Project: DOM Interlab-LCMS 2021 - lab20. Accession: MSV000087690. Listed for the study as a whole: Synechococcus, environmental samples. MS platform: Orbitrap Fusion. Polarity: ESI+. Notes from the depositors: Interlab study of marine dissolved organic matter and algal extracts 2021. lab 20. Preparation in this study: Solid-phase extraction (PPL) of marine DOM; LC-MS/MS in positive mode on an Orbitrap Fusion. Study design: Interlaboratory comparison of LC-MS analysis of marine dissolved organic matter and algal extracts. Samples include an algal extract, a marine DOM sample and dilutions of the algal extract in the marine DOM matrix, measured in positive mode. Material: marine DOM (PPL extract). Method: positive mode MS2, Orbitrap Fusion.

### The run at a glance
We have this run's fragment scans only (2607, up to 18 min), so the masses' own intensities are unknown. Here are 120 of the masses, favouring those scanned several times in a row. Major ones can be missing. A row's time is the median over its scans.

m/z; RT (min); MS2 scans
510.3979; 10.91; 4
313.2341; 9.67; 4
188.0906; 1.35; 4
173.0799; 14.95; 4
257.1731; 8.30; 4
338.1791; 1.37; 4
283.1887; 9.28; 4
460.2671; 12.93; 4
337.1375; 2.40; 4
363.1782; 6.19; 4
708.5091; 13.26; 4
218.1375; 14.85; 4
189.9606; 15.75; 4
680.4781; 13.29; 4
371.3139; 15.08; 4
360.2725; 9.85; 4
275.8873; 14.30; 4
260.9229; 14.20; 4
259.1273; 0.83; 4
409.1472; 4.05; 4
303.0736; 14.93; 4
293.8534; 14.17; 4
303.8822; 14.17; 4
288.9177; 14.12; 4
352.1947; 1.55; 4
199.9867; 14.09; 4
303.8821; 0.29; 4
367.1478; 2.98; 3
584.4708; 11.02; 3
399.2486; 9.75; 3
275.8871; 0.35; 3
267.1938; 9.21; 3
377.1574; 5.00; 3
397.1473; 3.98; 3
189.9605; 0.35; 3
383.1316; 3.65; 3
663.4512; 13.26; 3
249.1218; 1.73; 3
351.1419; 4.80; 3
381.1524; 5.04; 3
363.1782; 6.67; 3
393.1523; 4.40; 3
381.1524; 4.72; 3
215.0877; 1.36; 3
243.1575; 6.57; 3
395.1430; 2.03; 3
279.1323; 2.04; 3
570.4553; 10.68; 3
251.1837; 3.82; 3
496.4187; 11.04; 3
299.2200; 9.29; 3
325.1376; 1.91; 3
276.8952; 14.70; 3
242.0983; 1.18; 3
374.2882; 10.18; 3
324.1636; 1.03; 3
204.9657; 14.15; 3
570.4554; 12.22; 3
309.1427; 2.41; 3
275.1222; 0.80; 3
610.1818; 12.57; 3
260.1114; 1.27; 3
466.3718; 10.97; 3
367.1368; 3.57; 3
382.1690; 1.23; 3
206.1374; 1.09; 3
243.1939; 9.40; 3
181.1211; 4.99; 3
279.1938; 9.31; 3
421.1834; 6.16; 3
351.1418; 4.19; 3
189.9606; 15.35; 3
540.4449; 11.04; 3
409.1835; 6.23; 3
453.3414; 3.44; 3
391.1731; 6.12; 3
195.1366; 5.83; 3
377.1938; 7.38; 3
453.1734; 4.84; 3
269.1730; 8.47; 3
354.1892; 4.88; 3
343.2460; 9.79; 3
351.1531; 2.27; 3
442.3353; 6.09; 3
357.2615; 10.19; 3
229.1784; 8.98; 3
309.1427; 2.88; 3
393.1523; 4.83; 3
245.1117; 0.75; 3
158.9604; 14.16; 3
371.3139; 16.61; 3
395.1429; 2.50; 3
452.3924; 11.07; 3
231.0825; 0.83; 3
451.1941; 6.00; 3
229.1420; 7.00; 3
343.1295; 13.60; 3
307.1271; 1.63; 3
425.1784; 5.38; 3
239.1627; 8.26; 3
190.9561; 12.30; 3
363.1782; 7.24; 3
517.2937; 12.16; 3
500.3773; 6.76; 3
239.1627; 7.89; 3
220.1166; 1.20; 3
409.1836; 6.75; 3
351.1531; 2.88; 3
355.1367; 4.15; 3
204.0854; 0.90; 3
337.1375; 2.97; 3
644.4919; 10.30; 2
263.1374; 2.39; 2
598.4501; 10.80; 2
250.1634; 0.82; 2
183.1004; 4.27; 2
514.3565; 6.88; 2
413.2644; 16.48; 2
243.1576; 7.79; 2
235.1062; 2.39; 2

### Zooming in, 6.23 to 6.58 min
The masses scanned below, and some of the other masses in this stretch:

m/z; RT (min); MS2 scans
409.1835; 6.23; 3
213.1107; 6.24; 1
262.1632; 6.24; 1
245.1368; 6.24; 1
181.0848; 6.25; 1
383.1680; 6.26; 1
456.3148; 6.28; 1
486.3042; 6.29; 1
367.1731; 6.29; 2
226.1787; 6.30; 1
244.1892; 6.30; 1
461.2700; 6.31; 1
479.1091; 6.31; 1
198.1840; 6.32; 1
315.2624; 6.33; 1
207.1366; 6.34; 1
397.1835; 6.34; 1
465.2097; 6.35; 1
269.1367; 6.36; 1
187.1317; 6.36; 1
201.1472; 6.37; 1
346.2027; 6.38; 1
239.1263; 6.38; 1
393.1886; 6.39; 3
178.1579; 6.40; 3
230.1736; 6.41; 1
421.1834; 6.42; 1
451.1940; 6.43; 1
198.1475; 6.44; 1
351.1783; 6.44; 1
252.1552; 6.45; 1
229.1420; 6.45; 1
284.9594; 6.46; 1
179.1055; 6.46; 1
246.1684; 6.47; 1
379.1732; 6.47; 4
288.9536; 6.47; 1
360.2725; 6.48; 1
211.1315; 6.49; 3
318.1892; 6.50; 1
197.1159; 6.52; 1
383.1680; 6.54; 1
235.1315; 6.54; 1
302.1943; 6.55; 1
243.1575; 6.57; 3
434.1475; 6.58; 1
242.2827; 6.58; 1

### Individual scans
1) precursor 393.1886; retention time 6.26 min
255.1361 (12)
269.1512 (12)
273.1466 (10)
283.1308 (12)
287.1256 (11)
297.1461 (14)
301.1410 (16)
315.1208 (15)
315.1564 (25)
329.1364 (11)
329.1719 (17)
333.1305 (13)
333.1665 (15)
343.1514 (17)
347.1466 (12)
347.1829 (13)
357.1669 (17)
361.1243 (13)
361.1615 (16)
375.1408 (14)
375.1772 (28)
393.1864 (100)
Likely formula C21H28O7 ([M+H]+, ion C21H29O7+). Estimated probability 0.80.
Peaks:
- m/z 255.1361 C17H19O2+
- m/z 269.1512 C18H21O2+
- m/z 273.1466 C17H21O3+
- m/z 283.1308 C18H19O3+
- m/z 287.1256 C17H19O4+
- m/z 297.1461 C19H21O3+
- m/z 301.1410 C18H21O4+
- m/z 315.1208 C18H19O5+
- m/z 315.1564 C19H23O4+
- m/z 329.1364 C19H21O5+
- m/z 329.1719 C20H25O4+
- m/z 333.1305 C18H21O6+
- m/z 333.1665 C19H25O5+
- m/z 343.1514 C20H23O5+
- m/z 347.1466 C19H23O6+
- m/z 347.1829 C20H27O5+
- m/z 357.1669 C21H25O5+
- m/z 361.1615 C20H25O6+
- m/z 375.1772 C21H27O6+
- m/z 393.1864 precursor

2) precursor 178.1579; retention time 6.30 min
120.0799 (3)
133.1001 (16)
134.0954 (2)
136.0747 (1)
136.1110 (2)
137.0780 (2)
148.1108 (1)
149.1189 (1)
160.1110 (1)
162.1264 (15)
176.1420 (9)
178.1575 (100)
Likely formula C12H19N ([M+H]+, ion C12H20N+). Estimated probability 0.98. Likely class: Benzene and substituted derivatives.
Structure candidates for C12H19N [M+H]+, most likely first:
- 2,6-Diisopropylaniline, CC(C)c1cccc(C(C)C)c1N 31%
- none of these 69%
Peaks:
- m/z 120.0799 C8H10N+
- m/z 133.1001 C10H13+
- m/z 134.0954 C9H12N+
- m/z 136.1110 C9H14N+
- m/z 148.1108 C10H14N+
- m/z 162.1264 C11H16N+
- m/z 178.1575 precursor

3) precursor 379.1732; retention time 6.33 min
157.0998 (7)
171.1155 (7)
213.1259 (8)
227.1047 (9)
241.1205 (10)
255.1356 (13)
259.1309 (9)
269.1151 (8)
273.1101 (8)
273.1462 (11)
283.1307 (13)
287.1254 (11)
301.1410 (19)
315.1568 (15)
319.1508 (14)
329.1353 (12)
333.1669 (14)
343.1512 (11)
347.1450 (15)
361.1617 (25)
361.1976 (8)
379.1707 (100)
Composition C20H27O7+; not identified further. Estimated probability 0.99.
Peaks:
- m/z 157.0998 C12H13+
- m/z 171.1155 C13H15+
- m/z 213.1259 C15H17O+
- m/z 227.1047 C15H15O2+
- m/z 241.1205 C16H17O2+
- m/z 255.1356 C17H19O2+
- m/z 259.1309 C16H19O3+
- m/z 269.1151 C17H17O3+
- m/z 273.1101 C16H17O4+
- m/z 273.1462 C17H21O3+
- m/z 283.1307 C18H19O3+
- m/z 287.1254 C17H19O4+
- m/z 301.1410 C18H21O4+
- m/z 315.1568 C19H23O4+
- m/z 319.1508 C18H23O5+
- m/z 329.1353 C19H21O5+
- m/z 333.1669 C19H25O5+
- m/z 343.1512 C20H23O5+
- m/z 361.1617 C20H25O6+
- m/z 379.1707 precursor

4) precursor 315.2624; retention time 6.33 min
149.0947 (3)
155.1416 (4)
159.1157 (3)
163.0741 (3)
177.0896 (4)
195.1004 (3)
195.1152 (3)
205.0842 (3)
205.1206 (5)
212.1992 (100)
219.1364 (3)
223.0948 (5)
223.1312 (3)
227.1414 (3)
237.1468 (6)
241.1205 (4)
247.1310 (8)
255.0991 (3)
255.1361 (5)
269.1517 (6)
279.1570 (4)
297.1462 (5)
Likely formula C17H34N2O3 ([M+H]+, ion C17H35N2O3+). Estimated probability 0.78.
Peaks:
- m/z 155.1416 C10H19O+
- m/z 212.1992 C13H26NO+

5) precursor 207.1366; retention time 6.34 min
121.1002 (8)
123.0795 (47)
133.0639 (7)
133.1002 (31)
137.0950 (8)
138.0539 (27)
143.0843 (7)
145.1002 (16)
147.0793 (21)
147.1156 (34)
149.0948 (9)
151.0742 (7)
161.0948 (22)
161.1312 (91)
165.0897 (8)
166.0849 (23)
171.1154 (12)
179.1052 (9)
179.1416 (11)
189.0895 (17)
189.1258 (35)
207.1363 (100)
Composition C13H19O2+; not identified further. Estimated probability 1.00.
Peaks:
- m/z 121.1002 C9H13+
- m/z 123.0795 C8H11O+
- m/z 133.0639 C9H9O+
- m/z 133.1002 C10H13+
- m/z 137.0950 C9H13O+
- m/z 143.0843 C11H11+
- m/z 145.1002 C11H13+
- m/z 147.0793 C10H11O+
- m/z 147.1156 C11H15+
- m/z 149.0948 C10H13O+
- m/z 151.0742 C9H11O2+
- m/z 161.0948 C11H13O+
- m/z 161.1312 C12H17+
- m/z 165.0897 C10H13O2+
- m/z 171.1154 C13H15+
- m/z 179.1052 C11H15O2+
- m/z 179.1416 C12H19O+
- m/z 189.1258 C13H17O+
- m/z 207.1363 precursor

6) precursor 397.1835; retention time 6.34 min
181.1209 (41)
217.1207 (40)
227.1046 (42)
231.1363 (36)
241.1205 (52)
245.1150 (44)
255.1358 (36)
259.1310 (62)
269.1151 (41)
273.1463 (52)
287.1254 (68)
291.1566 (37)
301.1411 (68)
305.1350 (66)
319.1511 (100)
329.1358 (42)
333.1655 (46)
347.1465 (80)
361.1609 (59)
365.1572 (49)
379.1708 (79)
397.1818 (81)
Likely formula C20H28O8 ([M+H]+, ion C20H29O8+). Estimated probability 0.95.
Peaks:
- m/z 181.1209 C11H17O2+
- m/z 217.1207 C14H17O2+
- m/z 231.1363 C15H19O2+
- m/z 245.1150 C15H17O3+
- m/z 255.1358 C17H19O2+
- m/z 259.1310 C16H19O3+
- m/z 269.1151 C17H17O3+
- m/z 273.1463 C17H21O3+
- m/z 287.1254 C17H19O4+
- m/z 291.1566 C17H23O4+
- m/z 301.1411 C18H21O4+
- m/z 305.1350 C17H21O5+
- m/z 319.1511 C18H23O5+
- m/z 329.1358 C19H21O5+
- m/z 347.1465 C19H23O6+
- m/z 361.1609 C20H25O6+
- m/z 365.1572 C19H25O7+
- m/z 397.1818 precursor

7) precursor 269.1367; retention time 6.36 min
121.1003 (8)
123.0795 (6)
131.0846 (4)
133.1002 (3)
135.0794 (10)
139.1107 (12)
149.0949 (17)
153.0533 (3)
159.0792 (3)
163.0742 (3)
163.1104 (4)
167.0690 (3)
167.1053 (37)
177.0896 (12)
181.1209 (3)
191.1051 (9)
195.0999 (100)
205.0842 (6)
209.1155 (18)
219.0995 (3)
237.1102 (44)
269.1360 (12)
Likely formula C14H20O5 ([M+H]+, ion C14H21O5+). Estimated probability 0.95.
Peaks:
- m/z 121.1003 C9H13+
- m/z 123.0795 C8H11O+
- m/z 131.0846 C10H11+
- m/z 135.0794 C9H11O+
- m/z 139.1107 C9H15O+
- m/z 149.0949 C10H13O+
- m/z 163.1104 C11H15O+
- m/z 167.1053 C10H15O2+
- m/z 177.0896 C11H13O2+
- m/z 191.1051 C12H15O2+
- m/z 195.0999 C11H15O3+
- m/z 205.0842 C12H13O3+
- m/z 209.1155 C12H17O3+
- m/z 237.1102 C13H17O4+
- m/z 269.1360 precursor

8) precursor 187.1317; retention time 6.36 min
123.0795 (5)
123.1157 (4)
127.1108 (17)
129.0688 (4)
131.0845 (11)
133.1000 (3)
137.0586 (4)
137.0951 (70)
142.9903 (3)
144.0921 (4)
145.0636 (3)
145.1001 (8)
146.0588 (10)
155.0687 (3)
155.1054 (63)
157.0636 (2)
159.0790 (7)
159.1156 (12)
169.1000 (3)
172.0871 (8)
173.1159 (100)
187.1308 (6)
Likely formula C10H18O3 ([M+H]+, ion C10H19O3+). Estimated probability 0.96.
Peaks:
- m/z 123.0795 C8H11O+
- m/z 127.1108 C8H15O+
- m/z 137.0951 C9H13O+
- m/z 155.1054 C9H15O2+
- m/z 173.1159 C9H17O3+
- m/z 187.1308 precursor

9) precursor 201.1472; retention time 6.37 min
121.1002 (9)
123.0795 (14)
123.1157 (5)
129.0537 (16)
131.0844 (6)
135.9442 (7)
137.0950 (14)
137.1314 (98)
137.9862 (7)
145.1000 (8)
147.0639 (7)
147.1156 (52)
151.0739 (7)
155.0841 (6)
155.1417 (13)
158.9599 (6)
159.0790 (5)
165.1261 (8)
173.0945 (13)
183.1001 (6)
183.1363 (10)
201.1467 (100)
Likely formula C11H20O3 ([M+H]+, ion C11H21O3+). Estimated probability 0.95.
Peaks:
- m/z 121.1002 C9H13+
- m/z 123.0795 C8H11O+
- m/z 123.1157 C9H15+
- m/z 129.0537 C6H9O3+
- m/z 131.0844 C10H11+
- m/z 137.0950 C9H13O+
- m/z 137.1314 C10H17+
- m/z 147.1156 C11H15+
- m/z 155.1417 C10H19O+
- m/z 165.1261 C11H17O+
- m/z 183.1363 C11H19O2+
- m/z 201.1467 precursor

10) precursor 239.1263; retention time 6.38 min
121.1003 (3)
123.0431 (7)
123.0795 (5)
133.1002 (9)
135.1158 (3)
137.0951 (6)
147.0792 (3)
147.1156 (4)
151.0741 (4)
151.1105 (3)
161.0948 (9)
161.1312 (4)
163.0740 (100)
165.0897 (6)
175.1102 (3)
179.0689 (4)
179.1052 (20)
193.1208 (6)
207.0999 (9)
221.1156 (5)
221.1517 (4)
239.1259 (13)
Likely formula C13H18O4 ([M+H]+, ion C13H19O4+). Estimated probability 0.83.
Peaks:
- m/z 123.0431 C7H7O2+
- m/z 123.0795 C8H11O+
- m/z 133.1002 C10H13+
- m/z 137.0951 C9H13O+
- m/z 147.1156 C11H15+
- m/z 161.0948 C11H13O+
- m/z 163.0740 C10H11O2+
- m/z 165.0897 C10H13O2+
- m/z 179.0689 C10H11O3+
- m/z 179.1052 C11H15O2+
- m/z 193.1208 C12H17O2+
- m/z 207.0999 C12H15O3+
- m/z 221.1156 C13H17O3+
- m/z 239.1259 precursor

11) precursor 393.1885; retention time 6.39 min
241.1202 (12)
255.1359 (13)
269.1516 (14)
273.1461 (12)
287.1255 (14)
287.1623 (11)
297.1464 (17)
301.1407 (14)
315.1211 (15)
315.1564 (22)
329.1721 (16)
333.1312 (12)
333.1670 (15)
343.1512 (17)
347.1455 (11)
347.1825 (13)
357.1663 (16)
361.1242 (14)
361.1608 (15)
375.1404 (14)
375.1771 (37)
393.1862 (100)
Likely formula C21H28O7 ([M+H]+, ion C21H29O7+). Estimated probability 0.88.
Peaks:
- m/z 241.1202 C16H17O2+
- m/z 255.1359 C17H19O2+
- m/z 269.1516 C18H21O2+
- m/z 273.1461 C17H21O3+
- m/z 287.1255 C17H19O4+
- m/z 287.1623 C18H23O3+
- m/z 297.1464 C19H21O3+
- m/z 301.1407 C18H21O4+
- m/z 315.1211 C18H19O5+
- m/z 315.1564 C19H23O4+
- m/z 329.1721 C20H25O4+
- m/z 333.1312 C18H21O6+
- m/z 333.1670 C19H25O5+
- m/z 343.1512 C20H23O5+
- m/z 347.1455 C19H23O6+
- m/z 347.1825 C20H27O5+
- m/z 357.1663 C21H25O5+
- m/z 361.1608 C20H25O6+
- m/z 375.1771 C21H27O6+
- m/z 393.1862 precursor

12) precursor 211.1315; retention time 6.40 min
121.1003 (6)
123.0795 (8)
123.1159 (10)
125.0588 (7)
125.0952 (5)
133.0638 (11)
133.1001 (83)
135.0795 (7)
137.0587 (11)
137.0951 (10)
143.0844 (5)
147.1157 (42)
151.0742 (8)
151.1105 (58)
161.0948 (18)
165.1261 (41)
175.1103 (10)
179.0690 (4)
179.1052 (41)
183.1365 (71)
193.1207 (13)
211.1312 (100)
Composition C12H19O3+; not identified further. Estimated probability 1.00.
Peaks:
- m/z 121.1003 C9H13+
- m/z 123.0795 C8H11O+
- m/z 123.1159 C9H15+
- m/z 125.0588 C7H9O2+
- m/z 125.0952 C8H13O+
- m/z 133.0638 C9H9O+
- m/z 133.1001 C10H13+
- m/z 135.0795 C9H11O+
- m/z 137.0587 C8H9O2+
- m/z 137.0951 C9H13O+
- m/z 143.0844 C11H11+
- m/z 147.1157 C11H15+
- m/z 151.0742 C9H11O2+
- m/z 151.1105 C10H15O+
- m/z 161.0948 C11H13O+
- m/z 165.1261 C11H17O+
- m/z 175.1103 C12H15O+
- m/z 179.1052 C11H15O2+
- m/z 183.1365 C11H19O2+
- m/z 193.1207 C12H17O2+
- m/z 211.1312 precursor

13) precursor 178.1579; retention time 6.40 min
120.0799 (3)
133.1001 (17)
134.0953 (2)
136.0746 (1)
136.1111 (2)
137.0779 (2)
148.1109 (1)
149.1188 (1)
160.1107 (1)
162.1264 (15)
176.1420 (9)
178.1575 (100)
Likely formula C12H19N ([M+H]+, ion C12H20N+). Estimated probability 0.98. Likely class: Benzene and substituted derivatives.
Structure candidates for C12H19N [M+H]+, most likely first:
- 2,6-Diisopropylaniline, CC(C)c1cccc(C(C)C)c1N 31%
- none of these 69%
Peaks:
- m/z 120.0799 C8H10N+
- m/z 133.1001 C10H13+
- m/z 134.0953 C9H12N+
- m/z 136.1111 C9H14N+
- m/z 148.1109 C10H14N+
- m/z 162.1264 C11H16N+
- m/z 178.1575 precursor

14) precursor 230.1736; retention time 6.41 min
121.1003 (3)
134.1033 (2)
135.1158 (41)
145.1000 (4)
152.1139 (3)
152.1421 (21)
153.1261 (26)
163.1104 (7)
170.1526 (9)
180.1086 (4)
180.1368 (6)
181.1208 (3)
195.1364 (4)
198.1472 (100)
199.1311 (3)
Likely formula C12H23NO3 ([M+H]+, ion C12H24NO3+). Estimated probability 0.97. Likely class: Fatty Acyls.
Peaks:
- m/z 135.1158 C10H15+
- m/z 152.1421 C10H18N+
- m/z 153.1261 C10H17O+
- m/z 163.1104 C11H15O+
- m/z 170.1526 C10H20NO+
- m/z 180.1368 C11H18NO+
- m/z 198.1472 C11H20NO2+

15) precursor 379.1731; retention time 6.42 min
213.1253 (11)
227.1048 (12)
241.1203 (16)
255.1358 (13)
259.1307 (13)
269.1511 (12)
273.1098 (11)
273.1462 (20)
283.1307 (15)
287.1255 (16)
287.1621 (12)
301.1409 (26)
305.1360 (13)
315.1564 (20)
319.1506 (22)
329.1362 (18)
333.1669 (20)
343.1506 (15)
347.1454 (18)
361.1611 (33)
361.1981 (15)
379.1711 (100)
Likely formula C20H26O7 ([M+H]+, ion C20H27O7+). Estimated probability 0.88.
Peaks:
- m/z 213.1253 C15H17O+
- m/z 227.1048 C15H15O2+
- m/z 241.1203 C16H17O2+
- m/z 255.1358 C17H19O2+
- m/z 259.1307 C16H19O3+
- m/z 269.1511 C18H21O2+
- m/z 273.1098 C16H17O4+
- m/z 273.1462 C17H21O3+
- m/z 283.1307 C18H19O3+
- m/z 287.1255 C17H19O4+
- m/z 287.1621 C18H23O3+
- m/z 301.1409 C18H21O4+
- m/z 305.1360 C17H21O5+
- m/z 315.1564 C19H23O4+
- m/z 319.1506 C18H23O5+
- m/z 329.1362 C19H21O5+
- m/z 333.1669 C19H25O5+
- m/z 343.1506 C20H23O5+
- m/z 347.1454 C19H23O6+
- m/z 361.1611 C20H25O6+
- m/z 379.1711 precursor

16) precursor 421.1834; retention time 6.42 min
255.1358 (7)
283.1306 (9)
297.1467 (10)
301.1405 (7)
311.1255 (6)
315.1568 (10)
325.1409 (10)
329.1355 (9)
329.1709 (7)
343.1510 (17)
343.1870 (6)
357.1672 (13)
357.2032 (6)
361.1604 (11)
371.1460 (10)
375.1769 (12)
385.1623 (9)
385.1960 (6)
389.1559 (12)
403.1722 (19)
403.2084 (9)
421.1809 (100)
Likely formula C22H28O8 ([M+H]+, ion C22H29O8+). Estimated probability 0.91.
Peaks:
- m/z 255.1358 C17H19O2+
- m/z 283.1306 C18H19O3+
- m/z 297.1467 C19H21O3+
- m/z 301.1405 C18H21O4+
- m/z 311.1255 C19H19O4+
- m/z 315.1568 C19H23O4+
- m/z 325.1409 C20H21O4+
- m/z 329.1355 C19H21O5+
- m/z 343.1510 C20H23O5+
- m/z 343.1870 C21H27O4+
- m/z 357.1672 C21H25O5+
- m/z 371.1460 C21H23O6+
- m/z 375.1769 C21H27O6+
- m/z 385.1623 C22H25O6+
- m/z 389.1559 C21H25O7+
- m/z 403.1722 C22H27O7+
- m/z 421.1809 precursor

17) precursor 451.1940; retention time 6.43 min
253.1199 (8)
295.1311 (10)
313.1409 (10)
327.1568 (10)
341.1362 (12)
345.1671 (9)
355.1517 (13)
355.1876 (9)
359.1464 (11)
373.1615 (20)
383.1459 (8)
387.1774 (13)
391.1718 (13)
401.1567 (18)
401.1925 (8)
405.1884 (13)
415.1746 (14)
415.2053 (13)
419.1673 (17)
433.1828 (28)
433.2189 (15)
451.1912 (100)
Likely formula C23H30O9 ([M+H]+, ion C23H31O9+). Estimated probability 0.85.
Peaks:
- m/z 253.1199 C17H17O2+
- m/z 313.1409 C19H21O4+
- m/z 327.1568 C20H23O4+
- m/z 341.1362 C20H21O5+
- m/z 345.1671 C20H25O5+
- m/z 355.1517 C21H23O5+
- m/z 355.1876 C22H27O4+
- m/z 359.1464 C20H23O6+
- m/z 373.1615 C21H25O6+
- m/z 383.1459 C22H23O6+
- m/z 387.1774 C22H27O6+
- m/z 391.1718 C21H27O7+
- m/z 401.1567 C22H25O7+
- m/z 405.1884 C22H29O7+
- m/z 419.1673 C22H27O8+
- m/z 433.1828 C23H29O8+
- m/z 451.1912 precursor

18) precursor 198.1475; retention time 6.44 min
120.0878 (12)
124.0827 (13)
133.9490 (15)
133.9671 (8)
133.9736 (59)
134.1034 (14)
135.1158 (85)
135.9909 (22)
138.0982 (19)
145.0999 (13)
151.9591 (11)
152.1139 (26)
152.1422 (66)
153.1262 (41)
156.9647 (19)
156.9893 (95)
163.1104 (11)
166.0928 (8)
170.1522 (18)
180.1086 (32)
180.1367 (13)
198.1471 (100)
Best ion formula, uncertain: C11H20NO2+.

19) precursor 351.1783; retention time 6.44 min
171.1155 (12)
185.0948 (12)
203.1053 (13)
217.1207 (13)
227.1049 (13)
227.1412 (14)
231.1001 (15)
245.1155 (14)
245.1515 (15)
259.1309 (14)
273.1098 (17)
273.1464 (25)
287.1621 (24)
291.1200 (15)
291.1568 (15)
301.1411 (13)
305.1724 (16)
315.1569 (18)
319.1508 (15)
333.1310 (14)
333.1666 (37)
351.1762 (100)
Likely formula C19H26O6 ([M+H]+, ion C19H27O6+). Estimated probability 0.72.
Peaks:
- m/z 171.1155 C13H15+
- m/z 185.0948 C13H13O+
- m/z 203.1053 C13H15O2+
- m/z 217.1207 C14H17O2+
- m/z 227.1412 C16H19O+
- m/z 231.1001 C14H15O3+
- m/z 245.1155 C15H17O3+
- m/z 245.1515 C16H21O2+
- m/z 259.1309 C16H19O3+
- m/z 273.1098 C16H17O4+
- m/z 273.1464 C17H21O3+
- m/z 287.1621 C18H23O3+
- m/z 291.1200 C16H19O5+
- m/z 291.1568 C17H23O4+
- m/z 301.1411 C18H21O4+
- m/z 305.1724 C18H25O4+
- m/z 315.1569 C19H23O4+
- m/z 319.1508 C18H23O5+
- m/z 333.1666 C19H25O5+
- m/z 351.1762 precursor

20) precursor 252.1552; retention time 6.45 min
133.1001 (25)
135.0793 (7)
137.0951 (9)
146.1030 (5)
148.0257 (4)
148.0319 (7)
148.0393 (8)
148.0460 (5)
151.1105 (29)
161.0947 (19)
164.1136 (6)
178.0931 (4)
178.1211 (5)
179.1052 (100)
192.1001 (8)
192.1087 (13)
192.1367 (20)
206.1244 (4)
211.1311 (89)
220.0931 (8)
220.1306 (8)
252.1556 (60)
Elutes with scan 14, and together they fit one molecule, C12H23NO3, as [M+H]+ there and [M+Na]+ here. The ion is then C12H23NNaO3+.
Peaks:
- m/z 133.1001 C10H13+
- m/z 135.0793 C9H11O+
- m/z 137.0951 C9H13O+
- m/z 151.1105 C10H15O+
- m/z 161.0947 C11H13O+
- m/z 178.1211 C11H16NO+
- m/z 179.1052 C11H15O2+
- m/z 192.1367 C12H18NO+
- m/z 211.1311 C12H19O3+
- m/z 252.1556 precursor

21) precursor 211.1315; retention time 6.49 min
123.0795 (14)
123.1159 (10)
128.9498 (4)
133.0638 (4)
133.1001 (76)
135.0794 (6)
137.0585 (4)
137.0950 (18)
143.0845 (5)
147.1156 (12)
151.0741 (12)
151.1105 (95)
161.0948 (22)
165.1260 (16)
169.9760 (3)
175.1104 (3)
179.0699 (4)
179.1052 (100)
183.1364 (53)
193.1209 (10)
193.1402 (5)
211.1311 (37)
Composition C12H19O3+; not identified further. Estimated probability 1.00.
Peaks:
- m/z 123.0795 C8H11O+
- m/z 123.1159 C9H15+
- m/z 133.1001 C10H13+
- m/z 135.0794 C9H11O+
- m/z 137.0585 C8H9O2+
- m/z 137.0950 C9H13O+
- m/z 143.0845 C11H11+
- m/z 147.1156 C11H15+
- m/z 151.0741 C9H11O2+
- m/z 151.1105 C10H15O+
- m/z 161.0948 C11H13O+
- m/z 165.1260 C11H17O+
- m/z 179.1052 C11H15O2+
- m/z 183.1364 C11H19O2+
- m/z 193.1209 C12H17O2+
- m/z 211.1311 precursor

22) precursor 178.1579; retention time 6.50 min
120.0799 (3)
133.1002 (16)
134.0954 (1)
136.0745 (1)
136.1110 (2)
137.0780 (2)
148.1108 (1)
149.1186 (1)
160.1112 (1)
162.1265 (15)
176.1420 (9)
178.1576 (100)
Likely formula C12H19N ([M+H]+, ion C12H20N+). Estimated probability 0.98. Likely class: Benzene and substituted derivatives.
Structure candidates for C12H19N [M+H]+, most likely first:
- 2,6-Diisopropylaniline, CC(C)c1cccc(C(C)C)c1N 31%
- none of these 69%
Peaks:
- m/z 120.0799 C8H10N+
- m/z 133.1002 C10H13+
- m/z 134.0954 C9H12N+
- m/z 136.1110 C9H14N+
- m/z 148.1108 C10H14N+
- m/z 162.1265 C11H16N+
- m/z 178.1576 precursor

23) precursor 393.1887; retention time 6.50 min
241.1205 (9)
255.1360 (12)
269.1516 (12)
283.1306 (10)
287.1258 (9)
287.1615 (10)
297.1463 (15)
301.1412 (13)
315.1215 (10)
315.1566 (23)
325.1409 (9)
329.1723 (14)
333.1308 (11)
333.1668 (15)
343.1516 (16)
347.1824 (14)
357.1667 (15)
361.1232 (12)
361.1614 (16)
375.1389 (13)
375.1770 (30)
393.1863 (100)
Likely formula C21H28O7 ([M+H]+, ion C21H29O7+). Estimated probability 0.77.
Peaks:
- m/z 241.1205 C16H17O2+
- m/z 255.1360 C17H19O2+
- m/z 269.1516 C18H21O2+
- m/z 283.1306 C18H19O3+
- m/z 287.1258 C17H19O4+
- m/z 287.1615 C18H23O3+
- m/z 297.1463 C19H21O3+
- m/z 301.1412 C18H21O4+
- m/z 315.1566 C19H23O4+
- m/z 325.1409 C20H21O4+
- m/z 329.1723 C20H25O4+
- m/z 333.1308 C18H21O6+
- m/z 333.1668 C19H25O5+
- m/z 343.1516 C20H23O5+
- m/z 347.1824 C20H27O5+
- m/z 357.1667 C21H25O5+
- m/z 361.1614 C20H25O6+
- m/z 375.1770 C21H27O6+
- m/z 393.1863 precursor

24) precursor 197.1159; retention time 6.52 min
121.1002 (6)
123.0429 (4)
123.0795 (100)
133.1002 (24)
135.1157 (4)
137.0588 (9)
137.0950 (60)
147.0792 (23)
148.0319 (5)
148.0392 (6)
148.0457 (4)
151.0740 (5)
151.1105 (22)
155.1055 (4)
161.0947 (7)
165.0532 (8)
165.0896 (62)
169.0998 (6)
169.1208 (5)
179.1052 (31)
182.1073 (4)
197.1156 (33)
Composition C11H17O3+; not identified further. Estimated probability 0.99.
Peaks:
- m/z 121.1002 C9H13+
- m/z 123.0795 C8H11O+
- m/z 133.1002 C10H13+
- m/z 135.1157 C10H15+
- m/z 137.0588 C8H9O2+
- m/z 137.0950 C9H13O+
- m/z 147.0792 C10H11O+
- m/z 151.0740 C9H11O2+
- m/z 151.1105 C10H15O+
- m/z 161.0947 C11H13O+
- m/z 165.0896 C10H13O2+
- m/z 169.1208 C10H17O2+
- m/z 179.1052 C11H15O2+
- m/z 197.1156 precursor

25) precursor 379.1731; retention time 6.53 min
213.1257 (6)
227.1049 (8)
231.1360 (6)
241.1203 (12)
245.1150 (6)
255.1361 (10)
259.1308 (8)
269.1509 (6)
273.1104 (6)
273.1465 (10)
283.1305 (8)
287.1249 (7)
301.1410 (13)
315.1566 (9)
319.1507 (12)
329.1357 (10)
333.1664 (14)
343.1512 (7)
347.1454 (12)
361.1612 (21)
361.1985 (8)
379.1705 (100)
Likely formula C20H26O7 ([M+H]+, ion C20H27O7+). Estimated probability 0.95.
Peaks:
- m/z 213.1257 C15H17O+
- m/z 227.1049 C15H15O2+
- m/z 231.1360 C15H19O2+
- m/z 241.1203 C16H17O2+
- m/z 245.1150 C15H17O3+
- m/z 255.1361 C17H19O2+
- m/z 259.1308 C16H19O3+
- m/z 269.1509 C18H21O2+
- m/z 273.1104 C16H17O4+
- m/z 273.1465 C17H21O3+
- m/z 283.1305 C18H19O3+
- m/z 287.1249 C17H19O4+
- m/z 301.1410 C18H21O4+
- m/z 315.1566 C19H23O4+
- m/z 319.1507 C18H23O5+
- m/z 329.1357 C19H21O5+
- m/z 333.1664 C19H25O5+
- m/z 343.1512 C20H23O5+
- m/z 347.1454 C19H23O6+
- m/z 361.1612 C20H25O6+
- m/z 379.1705 precursor

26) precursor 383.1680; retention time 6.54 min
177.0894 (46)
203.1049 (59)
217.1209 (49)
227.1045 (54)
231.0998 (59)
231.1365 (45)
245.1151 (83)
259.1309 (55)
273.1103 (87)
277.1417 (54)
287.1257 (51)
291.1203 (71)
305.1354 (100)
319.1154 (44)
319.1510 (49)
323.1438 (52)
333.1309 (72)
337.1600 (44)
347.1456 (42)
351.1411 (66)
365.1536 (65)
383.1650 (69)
Likely formula C19H26O8 ([M+H]+, ion C19H27O8+). Estimated probability 0.93.
Peaks:
- m/z 177.0894 C11H13O2+
- m/z 203.1049 C13H15O2+
- m/z 217.1209 C14H17O2+
- m/z 231.0998 C14H15O3+
- m/z 231.1365 C15H19O2+
- m/z 245.1151 C15H17O3+
- m/z 259.1309 C16H19O3+
- m/z 273.1103 C16H17O4+
- m/z 277.1417 C16H21O4+
- m/z 287.1257 C17H19O4+
- m/z 291.1203 C16H19O5+
- m/z 305.1354 C17H21O5+
- m/z 319.1154 C17H19O6+
- m/z 319.1510 C18H23O5+
- m/z 333.1309 C18H21O6+
- m/z 347.1456 C19H23O6+
- m/z 351.1411 C18H23O7+
- m/z 383.1650 precursor

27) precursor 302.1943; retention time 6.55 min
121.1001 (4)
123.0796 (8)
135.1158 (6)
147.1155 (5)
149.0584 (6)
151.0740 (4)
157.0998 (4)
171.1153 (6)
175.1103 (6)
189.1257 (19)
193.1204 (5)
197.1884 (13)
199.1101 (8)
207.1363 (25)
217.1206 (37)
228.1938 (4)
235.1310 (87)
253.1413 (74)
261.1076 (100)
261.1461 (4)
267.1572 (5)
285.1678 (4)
Likely formula C15H24O5 ([M+NH4]+, ion C15H28NO5+). Estimated probability 0.95.
Peaks:
- m/z 121.1001 C9H13+
- m/z 123.0796 C8H11O+
- m/z 135.1158 C10H15+
- m/z 147.1155 C11H15+
- m/z 149.0584 C9H9O2+
- m/z 151.0740 C9H11O2+
- m/z 157.0998 C12H13+
- m/z 171.1153 C13H15+
- m/z 175.1103 C12H15O+
- m/z 189.1257 C13H17O+
- m/z 193.1204 C12H17O2+
- m/z 197.1884 C13H25O+
- m/z 199.1101 C14H15O+
- m/z 207.1363 C13H19O2+
- m/z 217.1206 C14H17O2+
- m/z 235.1310 C14H19O3+
- m/z 253.1413 C14H21O4+
- m/z 267.1572 C15H23O4+
- m/z 285.1678 C15H25O5+

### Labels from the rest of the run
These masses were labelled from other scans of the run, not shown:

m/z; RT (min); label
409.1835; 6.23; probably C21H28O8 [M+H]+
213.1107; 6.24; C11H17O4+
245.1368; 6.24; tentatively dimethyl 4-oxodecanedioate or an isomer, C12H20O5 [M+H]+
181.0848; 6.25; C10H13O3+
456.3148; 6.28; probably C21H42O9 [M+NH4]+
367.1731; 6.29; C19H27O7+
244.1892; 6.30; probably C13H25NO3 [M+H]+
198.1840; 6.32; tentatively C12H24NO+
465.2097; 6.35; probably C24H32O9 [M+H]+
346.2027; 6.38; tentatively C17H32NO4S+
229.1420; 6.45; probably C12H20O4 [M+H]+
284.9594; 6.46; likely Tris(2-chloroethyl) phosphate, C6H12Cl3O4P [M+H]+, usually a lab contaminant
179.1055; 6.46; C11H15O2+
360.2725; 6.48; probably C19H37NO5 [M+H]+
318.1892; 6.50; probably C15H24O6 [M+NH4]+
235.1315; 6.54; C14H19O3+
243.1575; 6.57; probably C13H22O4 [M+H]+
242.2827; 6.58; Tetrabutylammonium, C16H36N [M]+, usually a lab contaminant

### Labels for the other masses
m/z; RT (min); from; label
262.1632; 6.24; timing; probably [M+NH4]+ of the molecule that gives 245.1368 (tentatively dimethyl 4-oxodecanedioate or an isomer)
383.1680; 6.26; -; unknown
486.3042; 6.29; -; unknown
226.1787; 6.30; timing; probably [M+H-H2O]+ of the molecule that gives 244.1892 (C13H25NO3)
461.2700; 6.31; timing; probably [M+Na]+ of the molecule that gives 456.3148 (C21H42O9)
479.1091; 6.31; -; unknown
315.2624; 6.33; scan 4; probably C17H34N2O3 [M+H]+
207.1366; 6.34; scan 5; C13H19O2+
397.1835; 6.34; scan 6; probably C20H28O8 [M+H]+
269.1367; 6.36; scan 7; probably C14H20O5 [M+H]+
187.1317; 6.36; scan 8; probably C10H18O3 [M+H]+
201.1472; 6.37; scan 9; probably C11H20O3 [M+H]+
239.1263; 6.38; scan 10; probably C13H18O4 [M+H]+
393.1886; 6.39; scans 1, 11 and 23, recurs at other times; probably C21H28O7 [M+H]+ (perhaps background, or a peak's tail)
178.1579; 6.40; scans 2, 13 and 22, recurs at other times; probably C12H19N [M+H]+ (perhaps background, or a peak's tail)
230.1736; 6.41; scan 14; probably C12H23NO3 [M+H]+
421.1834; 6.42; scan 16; probably C22H28O8 [M+H]+
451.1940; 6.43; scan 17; probably C23H30O9 [M+H]+
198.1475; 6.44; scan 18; tentatively C11H20NO2+
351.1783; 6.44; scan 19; probably C19H26O6 [M+H]+
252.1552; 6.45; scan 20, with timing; probably [M+Na]+ of the molecule that gives 230.1736 (C12H23NO3)
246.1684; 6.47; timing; probably [M+NH4]+ of the molecule that gives 229.1420 (C12H20O4)
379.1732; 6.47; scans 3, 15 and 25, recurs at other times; probably C20H26O7 [M+H]+ (perhaps background, or a peak's tail)
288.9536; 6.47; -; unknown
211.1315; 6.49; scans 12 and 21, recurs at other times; C12H19O3+ (perhaps background, or a peak's tail)
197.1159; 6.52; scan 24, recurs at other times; C11H17O3+ (perhaps background, or a peak's tail)
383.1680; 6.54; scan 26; probably C19H26O8 [M+H]+
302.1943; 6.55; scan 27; probably C15H24O5 [M+NH4]+
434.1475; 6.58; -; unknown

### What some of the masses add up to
- At 6.24 min, 2 masses probably come from one molecule, tentatively dimethyl 4-oxodecanedioate or an isomer (C12H20O5): 245.1368 [M+H]+ and 262.1632 [M+NH4]+.
- At 6.28 min, 2 masses probably come from one molecule, C21H42O9: 456.3148 [M+NH4]+ and 461.2700 [M+Na]+.
- At 6.30 min, 2 masses probably come from one molecule, C13H25NO3: 244.1892 [M+H]+ and 226.1787 [M+H-H2O]+.
- At 6.41 min, 2 masses probably come from one molecule, C12H23NO3: 230.1736 [M+H]+ and 252.1552 [M+Na]+.
- At 6.45 min, 2 masses probably come from one molecule, C12H20O4: 229.1420 [M+H]+ and 246.1684 [M+NH4]+.